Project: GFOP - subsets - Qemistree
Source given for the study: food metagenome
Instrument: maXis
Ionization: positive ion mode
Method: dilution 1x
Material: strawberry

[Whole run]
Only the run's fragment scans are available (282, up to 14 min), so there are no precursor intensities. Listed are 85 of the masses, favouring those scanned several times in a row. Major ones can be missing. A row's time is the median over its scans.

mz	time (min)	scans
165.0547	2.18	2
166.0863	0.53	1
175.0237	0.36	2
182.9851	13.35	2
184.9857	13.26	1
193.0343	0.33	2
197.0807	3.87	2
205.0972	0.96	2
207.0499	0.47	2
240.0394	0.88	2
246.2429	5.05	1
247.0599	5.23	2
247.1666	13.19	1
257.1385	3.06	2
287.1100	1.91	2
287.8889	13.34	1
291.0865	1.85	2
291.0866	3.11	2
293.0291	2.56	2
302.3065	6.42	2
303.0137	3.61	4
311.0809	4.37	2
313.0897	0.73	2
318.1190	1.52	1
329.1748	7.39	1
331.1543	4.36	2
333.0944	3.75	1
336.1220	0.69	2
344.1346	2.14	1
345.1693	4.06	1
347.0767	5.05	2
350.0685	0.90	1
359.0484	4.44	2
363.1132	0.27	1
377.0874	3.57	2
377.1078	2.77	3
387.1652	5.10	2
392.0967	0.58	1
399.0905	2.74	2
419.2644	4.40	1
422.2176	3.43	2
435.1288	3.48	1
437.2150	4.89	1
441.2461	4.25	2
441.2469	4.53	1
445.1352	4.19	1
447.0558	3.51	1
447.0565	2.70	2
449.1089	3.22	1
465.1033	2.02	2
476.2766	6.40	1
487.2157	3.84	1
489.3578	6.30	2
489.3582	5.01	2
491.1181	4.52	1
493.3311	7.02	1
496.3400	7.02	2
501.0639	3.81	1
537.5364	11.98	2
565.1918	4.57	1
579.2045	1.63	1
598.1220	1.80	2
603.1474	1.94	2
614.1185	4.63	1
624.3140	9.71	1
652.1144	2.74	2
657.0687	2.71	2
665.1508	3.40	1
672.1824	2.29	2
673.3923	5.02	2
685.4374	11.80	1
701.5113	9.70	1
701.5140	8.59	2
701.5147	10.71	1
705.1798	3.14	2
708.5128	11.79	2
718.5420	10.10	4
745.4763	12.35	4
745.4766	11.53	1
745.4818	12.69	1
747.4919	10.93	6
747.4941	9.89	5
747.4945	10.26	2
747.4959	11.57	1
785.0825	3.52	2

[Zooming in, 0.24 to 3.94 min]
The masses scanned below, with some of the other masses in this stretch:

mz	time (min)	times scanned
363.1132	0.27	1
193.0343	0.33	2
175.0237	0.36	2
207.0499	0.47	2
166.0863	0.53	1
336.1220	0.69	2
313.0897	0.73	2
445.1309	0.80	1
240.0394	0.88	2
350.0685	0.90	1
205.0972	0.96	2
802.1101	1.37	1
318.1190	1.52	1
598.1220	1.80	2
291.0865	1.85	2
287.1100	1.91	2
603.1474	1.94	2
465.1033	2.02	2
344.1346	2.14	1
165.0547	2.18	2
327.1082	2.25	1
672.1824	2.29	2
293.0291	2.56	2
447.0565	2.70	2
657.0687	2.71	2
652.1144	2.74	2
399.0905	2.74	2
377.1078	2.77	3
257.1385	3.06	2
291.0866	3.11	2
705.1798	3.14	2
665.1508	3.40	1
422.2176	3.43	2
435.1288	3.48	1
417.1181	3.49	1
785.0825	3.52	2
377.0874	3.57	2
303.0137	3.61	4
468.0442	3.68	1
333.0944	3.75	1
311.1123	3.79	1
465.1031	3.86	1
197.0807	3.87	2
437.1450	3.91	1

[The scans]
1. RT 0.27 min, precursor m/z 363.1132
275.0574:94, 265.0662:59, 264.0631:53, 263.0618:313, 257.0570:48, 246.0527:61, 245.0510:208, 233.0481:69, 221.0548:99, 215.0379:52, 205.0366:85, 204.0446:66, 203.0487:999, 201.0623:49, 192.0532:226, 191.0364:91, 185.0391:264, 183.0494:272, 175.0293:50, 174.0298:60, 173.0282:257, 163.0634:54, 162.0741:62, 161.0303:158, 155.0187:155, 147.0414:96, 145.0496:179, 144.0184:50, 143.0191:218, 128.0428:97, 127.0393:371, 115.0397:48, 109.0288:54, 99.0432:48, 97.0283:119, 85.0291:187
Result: Precursor loses C6H12O6 to 183.0494. Small ions: 127.0393 C6H7O3+, 109.0288 C6H5O2+, 97.0283 C5H5O2+, 85.0291 C4H5O2+. Formula: undetermined. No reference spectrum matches.

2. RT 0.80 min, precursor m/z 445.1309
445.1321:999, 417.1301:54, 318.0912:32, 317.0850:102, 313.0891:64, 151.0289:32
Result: Tentative composition C17H26NaO12+. Estimated probability 0.85.
Peak assignments: 313.0891 C12H18NaO8+; 317.0850 C11H18NaO9+; 445.1321 precursor

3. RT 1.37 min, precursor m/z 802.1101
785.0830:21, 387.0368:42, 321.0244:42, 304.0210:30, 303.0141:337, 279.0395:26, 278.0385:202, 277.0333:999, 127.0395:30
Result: Ion C34H28NO22+, likely [M+NH4]+ of C34H24O22; structure open.

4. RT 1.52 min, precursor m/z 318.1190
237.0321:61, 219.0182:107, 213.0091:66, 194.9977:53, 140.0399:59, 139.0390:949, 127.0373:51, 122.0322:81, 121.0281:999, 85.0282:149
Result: Tentatively Benzoic acid + 1O, O-Hex, O=C(O)c1ccc(OC2OC(CO)C(O)C(O)C2O)cc1 or a related isomer (C13H16O8, [M+NH4]+). Estimated probability 0.61. Class: Organooxygen compounds.
Structure candidates for C13H16O8 [M+NH4]+, most likely first: Benzoic acid + 1O, O-Hex, O=C(O)c1ccc(OC2OC(CO)C(O)C(O)C2O)cc1, p=14%; glucosyl salicylate, O=C(OC1OC(CO)C(O)C(O)C1O)c1ccccc1O, p=4%; 1-(4-Hydroxybenzoyl)glucose, O=C(OC1OC(CO)C(O)C(O)C1O)c1ccc(O)cc1, p=4%; something else, p=78%
Peak assignments: 85.0282 C4H5O2+; 121.0281 C7H5O2+; 139.0390 C7H7O3+

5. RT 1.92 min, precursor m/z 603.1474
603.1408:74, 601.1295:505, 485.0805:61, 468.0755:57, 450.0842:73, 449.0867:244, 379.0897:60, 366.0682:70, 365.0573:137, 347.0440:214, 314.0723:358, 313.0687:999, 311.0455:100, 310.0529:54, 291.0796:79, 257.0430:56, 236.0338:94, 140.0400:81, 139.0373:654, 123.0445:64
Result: Tentative composition C30H28NaO12+. This scan alone may not settle the call. Estimated probability 0.78.
Peak assignments: 123.0445 C7H7O2+; 139.0373 C5H8NaO3+; 257.0430 C12H10NaO5+; 313.0687 C15H14NaO6+; 449.0867 C24H17O9+; 603.1408 precursor

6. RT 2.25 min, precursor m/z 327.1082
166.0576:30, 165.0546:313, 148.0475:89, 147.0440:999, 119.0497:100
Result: [M+H]+ of C15H18O8; probably Coumaroyl Hexoside, O=C(C=Cc1ccc(O)cc1)OC1OC(CO)C(O)C(O)C1O or a near isomer. Estimated probability 0.80. Class: Cinnamic acids and derivatives.
Structure candidates for C15H18O8 [M+H]+, most likely first: Coumaroyl Hexoside, O=C(C=Cc1ccc(O)cc1)OC1OC(CO)C(O)C(O)C1O, p=22%; O=C(O)C=Cc1ccc(OC2OC(CO)C(O)C(O)C2O)cc1, p=7%; O=C(C=Cc1ccccc1O)OC1OC(CO)C(O)C(O)C1O, p=4%; O=C(C=Cc1ccc(O)cc1)OCC1OC(O)C(O)C(O)C1O, p=3%; O=c1ccc2c(o1)CC(OC1OC(CO)C(O)C(O)C1O)C=C2, p=3%; something else, p=61%
Peak assignments: 119.0497 C8H7O+; 147.0440 C9H7O2+; 165.0546 C9H9O3+

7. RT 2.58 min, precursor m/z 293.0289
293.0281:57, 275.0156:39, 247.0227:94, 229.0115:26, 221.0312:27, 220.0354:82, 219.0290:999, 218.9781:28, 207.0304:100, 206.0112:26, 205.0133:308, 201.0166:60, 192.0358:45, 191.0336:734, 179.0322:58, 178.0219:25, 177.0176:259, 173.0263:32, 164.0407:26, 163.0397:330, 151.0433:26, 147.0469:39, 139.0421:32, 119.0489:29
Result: Ion C13H9O8+, likely [M+H]+ of C13H8O8; structure open. Estimated probability 0.85.
Structure candidates for C13H8O8 [M+H]+, most likely first: Brevifolincarboxylic acid, O=C1CC(C(=O)O)c2c1oc(=O)c1cc(O)c(O)c(O)c21, p=15%; O=C(O)C1Cc2c(oc(=O)c3cc(O)c(O)c(O)c23)C1=O, p=12%; O=C(O)Cc1c2c3c(cc(O)c(O)c3oc1=O)C(=O)OC2, p=9%; something else, p=64%
Peak assignments: 163.0397 C9H7O3+; 177.0176 C9H5O4+; 191.0336 C10H7O4+; 219.0290 C11H7O5+ loss of C2H2O3; 293.0281 precursor

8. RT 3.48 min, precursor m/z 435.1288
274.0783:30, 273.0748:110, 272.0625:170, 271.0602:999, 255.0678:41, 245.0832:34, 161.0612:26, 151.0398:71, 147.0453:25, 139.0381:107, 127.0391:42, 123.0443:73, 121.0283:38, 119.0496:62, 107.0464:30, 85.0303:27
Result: Ion C21H23O10+, likely [M+H]+ of C21H22O10; structure open. Estimated probability 0.78. Class: Flavonoids.
Peak assignments: 119.0496 C8H7O+; 123.0443 C7H7O2+; 127.0391 C6H7O3+; 139.0381 C7H7O3+; 151.0398 C8H7O3+; 271.0602 C15H11O5+

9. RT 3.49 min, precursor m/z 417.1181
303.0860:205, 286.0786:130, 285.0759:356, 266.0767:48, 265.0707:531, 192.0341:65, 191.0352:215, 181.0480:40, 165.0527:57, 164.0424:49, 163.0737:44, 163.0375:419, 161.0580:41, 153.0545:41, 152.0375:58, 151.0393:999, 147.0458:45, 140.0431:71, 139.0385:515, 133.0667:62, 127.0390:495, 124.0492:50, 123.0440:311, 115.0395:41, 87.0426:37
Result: Tentative composition C21H21O9+. Estimated probability 0.66.
Peak assignments: 115.0395 C5H7O3+; 123.0440 C7H7O2+; 127.0390 C6H7O3+; 139.0385 C7H7O3+; 151.0393 C8H7O3+; 153.0545 C8H9O3+; 265.0707 C13H13O6+; 285.0759 C16H13O5+; 303.0860 C16H15O6+

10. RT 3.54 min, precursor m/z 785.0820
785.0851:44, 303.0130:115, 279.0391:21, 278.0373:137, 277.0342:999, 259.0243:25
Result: Ion C34H25O22+, likely [M+H]+ of C34H24O22; structure open. Estimated probability 0.98.
Peak assignments: 277.0342 C13H9O7+; 785.0851 precursor

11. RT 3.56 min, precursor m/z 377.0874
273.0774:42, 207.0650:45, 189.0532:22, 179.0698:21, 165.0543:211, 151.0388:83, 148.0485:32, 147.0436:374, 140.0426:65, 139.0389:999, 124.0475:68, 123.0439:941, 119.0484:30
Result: Ion C18H17O9+, likely [M+H]+ of C18H16O9; structure open. Estimated probability 0.99. Class: Flavonoids.
Structure candidates for C18H16O9 [M+H]+, most likely first: O=C(O)CC(=O)OC1Cc2c(O)cc(O)cc2OC1c1ccc(O)c(O)c1 (in silico), p=18%; something else, p=82%
Peak assignments: 123.0439 C7H7O2+; 139.0389 C7H7O3+; 147.0436 C9H7O2+; 151.0388 C8H7O3+; 165.0543 C9H9O3+; 207.0650 C11H11O4+

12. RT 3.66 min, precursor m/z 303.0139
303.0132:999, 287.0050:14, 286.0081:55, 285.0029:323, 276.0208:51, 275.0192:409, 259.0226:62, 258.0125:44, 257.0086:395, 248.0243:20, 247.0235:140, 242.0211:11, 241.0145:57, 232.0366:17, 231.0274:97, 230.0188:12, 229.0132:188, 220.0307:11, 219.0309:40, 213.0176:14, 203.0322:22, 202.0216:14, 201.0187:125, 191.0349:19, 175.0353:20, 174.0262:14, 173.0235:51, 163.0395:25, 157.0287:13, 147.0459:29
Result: Putatively Ellagic acid (C14H6O8, [M+H]+): Oc1cc2c(=O)oc3c(O)c(O)cc4c(=O)oc(c1O)c2c34.
Peak assignments: 247.0235 C12H7O6+ loss of C2O2; 275.0192 C13H7O7+ loss of CO; 303.0132 precursor

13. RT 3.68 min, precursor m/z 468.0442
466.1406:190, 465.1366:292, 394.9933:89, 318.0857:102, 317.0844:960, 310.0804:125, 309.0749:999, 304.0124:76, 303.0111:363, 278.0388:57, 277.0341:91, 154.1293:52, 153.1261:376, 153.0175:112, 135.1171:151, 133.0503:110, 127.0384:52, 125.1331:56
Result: Small ions: 135.1171 C10H15+, 125.1331 C9H17+. Formula: undetermined. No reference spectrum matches.

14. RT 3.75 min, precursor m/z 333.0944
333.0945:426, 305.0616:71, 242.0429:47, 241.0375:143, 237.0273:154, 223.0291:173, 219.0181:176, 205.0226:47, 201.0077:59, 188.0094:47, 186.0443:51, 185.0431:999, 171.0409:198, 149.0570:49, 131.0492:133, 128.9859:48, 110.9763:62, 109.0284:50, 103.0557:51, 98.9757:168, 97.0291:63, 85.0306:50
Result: Ion C15H18NaO7+, likely [M+Na]+ of C15H18O7; structure open. Another ion of the same compound would help confirm this. Estimated probability 0.91.
Peak assignments: 97.0291 C5H5O2+; 109.0284 C6H5O2+; 131.0492 C9H7O+; 149.0570 C7H10NaO2+; 171.0409 C9H8NaO2+; 185.0431 C6H10NaO5+; 333.0945 precursor

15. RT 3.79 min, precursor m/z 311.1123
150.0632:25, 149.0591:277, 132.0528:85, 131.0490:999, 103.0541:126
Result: Comes out with scan 14, and together they fit one molecule, C15H18O7, as [M+Na]+ there and [M+H]+ here. The ion is then C15H19O7+.
Structure candidates for C15H18O7 [M+H]+, most likely first: 1-O-trans-cinnamoyl-beta-D-glucopyranose, O=C(C=Cc1ccccc1)OC1OC(CO)C(O)C(O)C1O, p=16%; t-Cinnamoyl glucose, O=C(C=Cc1ccccc1)OCC1OC(O)C(O)C(O)C1O, p=5%; something else, p=79%
Peak assignments: 103.0541 C8H7+; 131.0490 C9H7O+; 149.0591 C9H9O2+

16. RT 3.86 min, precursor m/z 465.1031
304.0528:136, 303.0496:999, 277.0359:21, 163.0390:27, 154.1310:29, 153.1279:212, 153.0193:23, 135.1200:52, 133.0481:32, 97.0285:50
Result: The ion is C21H21O12+. Estimated probability 1.00.
Peak assignments: 97.0285 C5H5O2+; 303.0496 C15H11O7+

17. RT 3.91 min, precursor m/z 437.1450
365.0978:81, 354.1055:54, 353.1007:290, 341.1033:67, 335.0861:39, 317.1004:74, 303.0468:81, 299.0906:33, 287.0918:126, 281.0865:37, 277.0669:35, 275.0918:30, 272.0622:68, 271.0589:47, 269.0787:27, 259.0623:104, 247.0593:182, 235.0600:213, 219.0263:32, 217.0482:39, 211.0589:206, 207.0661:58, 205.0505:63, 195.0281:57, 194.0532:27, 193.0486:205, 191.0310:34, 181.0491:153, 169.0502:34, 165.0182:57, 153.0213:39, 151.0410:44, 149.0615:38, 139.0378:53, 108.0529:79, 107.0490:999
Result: [M+H]+ of C21H24O10; probably Nothofagin, O=C(CCc1ccc(O)cc1)c1c(O)cc(O)c(C2OC(CO)C(O)C(O)C2O)c1O or a near isomer. Estimated probability 0.71. Class: Linear 1,3-diarylpropanoids.
Structure candidates for C21H24O10 [M+H]+, most likely first: Nothofagin, O=C(CCc1ccc(O)cc1)c1c(O)cc(O)c(C2OC(CO)C(O)C(O)C2O)c1O, p=45%; Phloridzin, O=C(CCc1ccc(O)cc1)c1c(O)cc(O)cc1OC1OC(CO)C(O)C(O)C1O, p=3%; something else, p=52%
Peak assignments: 107.0490 C7H7O+; 165.0182 C8H5O4+; 181.0491 C9H9O4+; 195.0281 C9H7O5+; 205.0505 C11H9O4+; 207.0661 C11H11O4+; 235.0600 C12H11O5+; 247.0593 C13H11O5+; 287.0918 C16H15O5+; 341.1033 C19H17O6+

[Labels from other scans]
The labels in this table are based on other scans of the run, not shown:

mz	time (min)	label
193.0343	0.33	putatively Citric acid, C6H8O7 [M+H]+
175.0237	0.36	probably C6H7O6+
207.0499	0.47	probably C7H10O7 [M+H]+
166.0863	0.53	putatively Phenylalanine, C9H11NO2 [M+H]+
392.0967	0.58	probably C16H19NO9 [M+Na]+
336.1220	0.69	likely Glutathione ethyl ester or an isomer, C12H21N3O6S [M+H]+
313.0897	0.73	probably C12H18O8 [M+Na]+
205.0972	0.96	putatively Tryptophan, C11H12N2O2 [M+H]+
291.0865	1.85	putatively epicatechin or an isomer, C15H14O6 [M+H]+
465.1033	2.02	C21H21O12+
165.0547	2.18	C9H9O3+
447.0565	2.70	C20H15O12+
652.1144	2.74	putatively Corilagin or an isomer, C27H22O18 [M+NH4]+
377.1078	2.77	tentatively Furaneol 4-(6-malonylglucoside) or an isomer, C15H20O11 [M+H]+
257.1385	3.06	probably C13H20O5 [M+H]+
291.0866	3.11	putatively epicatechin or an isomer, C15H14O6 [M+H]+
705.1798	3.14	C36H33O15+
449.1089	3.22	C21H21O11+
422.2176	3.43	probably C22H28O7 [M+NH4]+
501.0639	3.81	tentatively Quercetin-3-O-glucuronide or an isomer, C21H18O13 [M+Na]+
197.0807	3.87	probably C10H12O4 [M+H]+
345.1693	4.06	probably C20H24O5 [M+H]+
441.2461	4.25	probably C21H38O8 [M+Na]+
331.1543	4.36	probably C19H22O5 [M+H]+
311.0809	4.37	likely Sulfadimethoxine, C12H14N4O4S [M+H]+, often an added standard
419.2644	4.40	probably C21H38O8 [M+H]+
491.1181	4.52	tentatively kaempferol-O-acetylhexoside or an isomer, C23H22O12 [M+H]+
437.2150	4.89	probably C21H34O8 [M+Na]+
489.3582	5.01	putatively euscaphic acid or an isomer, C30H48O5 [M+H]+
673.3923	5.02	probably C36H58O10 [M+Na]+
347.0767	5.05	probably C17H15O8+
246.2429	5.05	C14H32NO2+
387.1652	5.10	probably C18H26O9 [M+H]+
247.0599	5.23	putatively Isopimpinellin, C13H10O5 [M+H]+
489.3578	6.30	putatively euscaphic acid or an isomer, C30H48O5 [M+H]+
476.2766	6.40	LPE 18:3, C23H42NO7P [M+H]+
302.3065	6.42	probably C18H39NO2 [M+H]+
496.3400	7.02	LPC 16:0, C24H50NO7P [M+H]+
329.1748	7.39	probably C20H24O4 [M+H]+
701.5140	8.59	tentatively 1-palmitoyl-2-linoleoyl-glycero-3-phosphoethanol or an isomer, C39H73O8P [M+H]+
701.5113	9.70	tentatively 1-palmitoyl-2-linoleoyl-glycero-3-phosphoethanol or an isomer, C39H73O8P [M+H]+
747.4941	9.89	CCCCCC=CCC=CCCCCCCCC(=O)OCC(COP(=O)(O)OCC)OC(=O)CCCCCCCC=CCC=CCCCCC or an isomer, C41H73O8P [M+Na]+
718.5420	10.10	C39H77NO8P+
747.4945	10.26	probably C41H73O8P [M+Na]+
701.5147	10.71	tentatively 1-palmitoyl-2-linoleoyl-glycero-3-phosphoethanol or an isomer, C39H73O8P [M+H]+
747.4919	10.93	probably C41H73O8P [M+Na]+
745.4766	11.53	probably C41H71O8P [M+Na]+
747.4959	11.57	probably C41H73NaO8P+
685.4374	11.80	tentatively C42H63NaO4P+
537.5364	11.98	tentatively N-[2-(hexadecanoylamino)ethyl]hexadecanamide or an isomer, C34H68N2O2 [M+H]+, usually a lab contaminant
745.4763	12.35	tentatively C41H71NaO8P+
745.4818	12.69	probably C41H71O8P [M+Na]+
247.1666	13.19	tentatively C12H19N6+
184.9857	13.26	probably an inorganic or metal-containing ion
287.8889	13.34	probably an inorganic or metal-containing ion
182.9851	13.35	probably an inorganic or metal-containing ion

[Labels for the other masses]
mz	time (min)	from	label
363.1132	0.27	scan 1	no label
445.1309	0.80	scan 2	tentatively C17H26NaO12+
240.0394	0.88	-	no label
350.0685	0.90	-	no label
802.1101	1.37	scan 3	probably C34H24O22 [M+NH4]+
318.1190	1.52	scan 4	tentatively Benzoic acid + 1O, O-Hex or an isomer, C13H16O8 [M+NH4]+
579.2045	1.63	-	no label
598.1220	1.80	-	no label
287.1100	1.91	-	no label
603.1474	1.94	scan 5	tentatively C30H28NaO12+
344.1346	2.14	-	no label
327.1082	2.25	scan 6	likely Coumaroyl Hexoside or an isomer, C15H18O8 [M+H]+
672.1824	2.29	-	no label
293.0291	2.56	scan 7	probably C13H8O8 [M+H]+
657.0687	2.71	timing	probably [M+Na]+ of the molecule that gives 652.1144 (putatively Corilagin or an isomer)
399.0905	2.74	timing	probably [M+Na]+ of the molecule that gives 377.1078 (tentatively Furaneol 4-(6-malonylglucoside) or an isomer)
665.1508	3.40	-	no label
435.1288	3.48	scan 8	probably C21H22O10 [M+H]+
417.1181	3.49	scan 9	tentatively C21H21O9+
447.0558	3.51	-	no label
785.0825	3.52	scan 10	probably C34H24O22 [M+H]+
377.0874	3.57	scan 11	probably C18H16O9 [M+H]+
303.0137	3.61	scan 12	putatively Ellagic acid, C14H6O8 [M+H]+
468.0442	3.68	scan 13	no label
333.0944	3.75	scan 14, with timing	probably [M+Na]+ of the molecule that gives 311.1123 (C15H18O7)
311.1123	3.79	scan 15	probably C15H18O7 [M+H]+
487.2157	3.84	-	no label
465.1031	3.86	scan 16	C21H21O12+
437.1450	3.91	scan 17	likely Nothofagin or an isomer, C21H24O10 [M+H]+
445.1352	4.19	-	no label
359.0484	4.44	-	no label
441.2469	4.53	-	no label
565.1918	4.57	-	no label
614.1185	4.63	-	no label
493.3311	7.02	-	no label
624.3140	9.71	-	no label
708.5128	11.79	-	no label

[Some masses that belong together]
- At 2.74 min, 2 masses probably come from one molecule, putatively Corilagin or an isomer (C27H22O18): 652.1144 [M+NH4]+ and 657.0687 [M+Na]+.
- At 2.77 min, 2 masses probably come from one molecule, tentatively Furaneol 4-(6-malonylglucoside) or an isomer (C15H20O11): 377.1078 [M+H]+ and 399.0905 [M+Na]+.
- At 3.79 min, 2 masses probably come from one molecule, C15H18O7: 311.1123 [M+H]+ and 333.0944 [M+Na]+.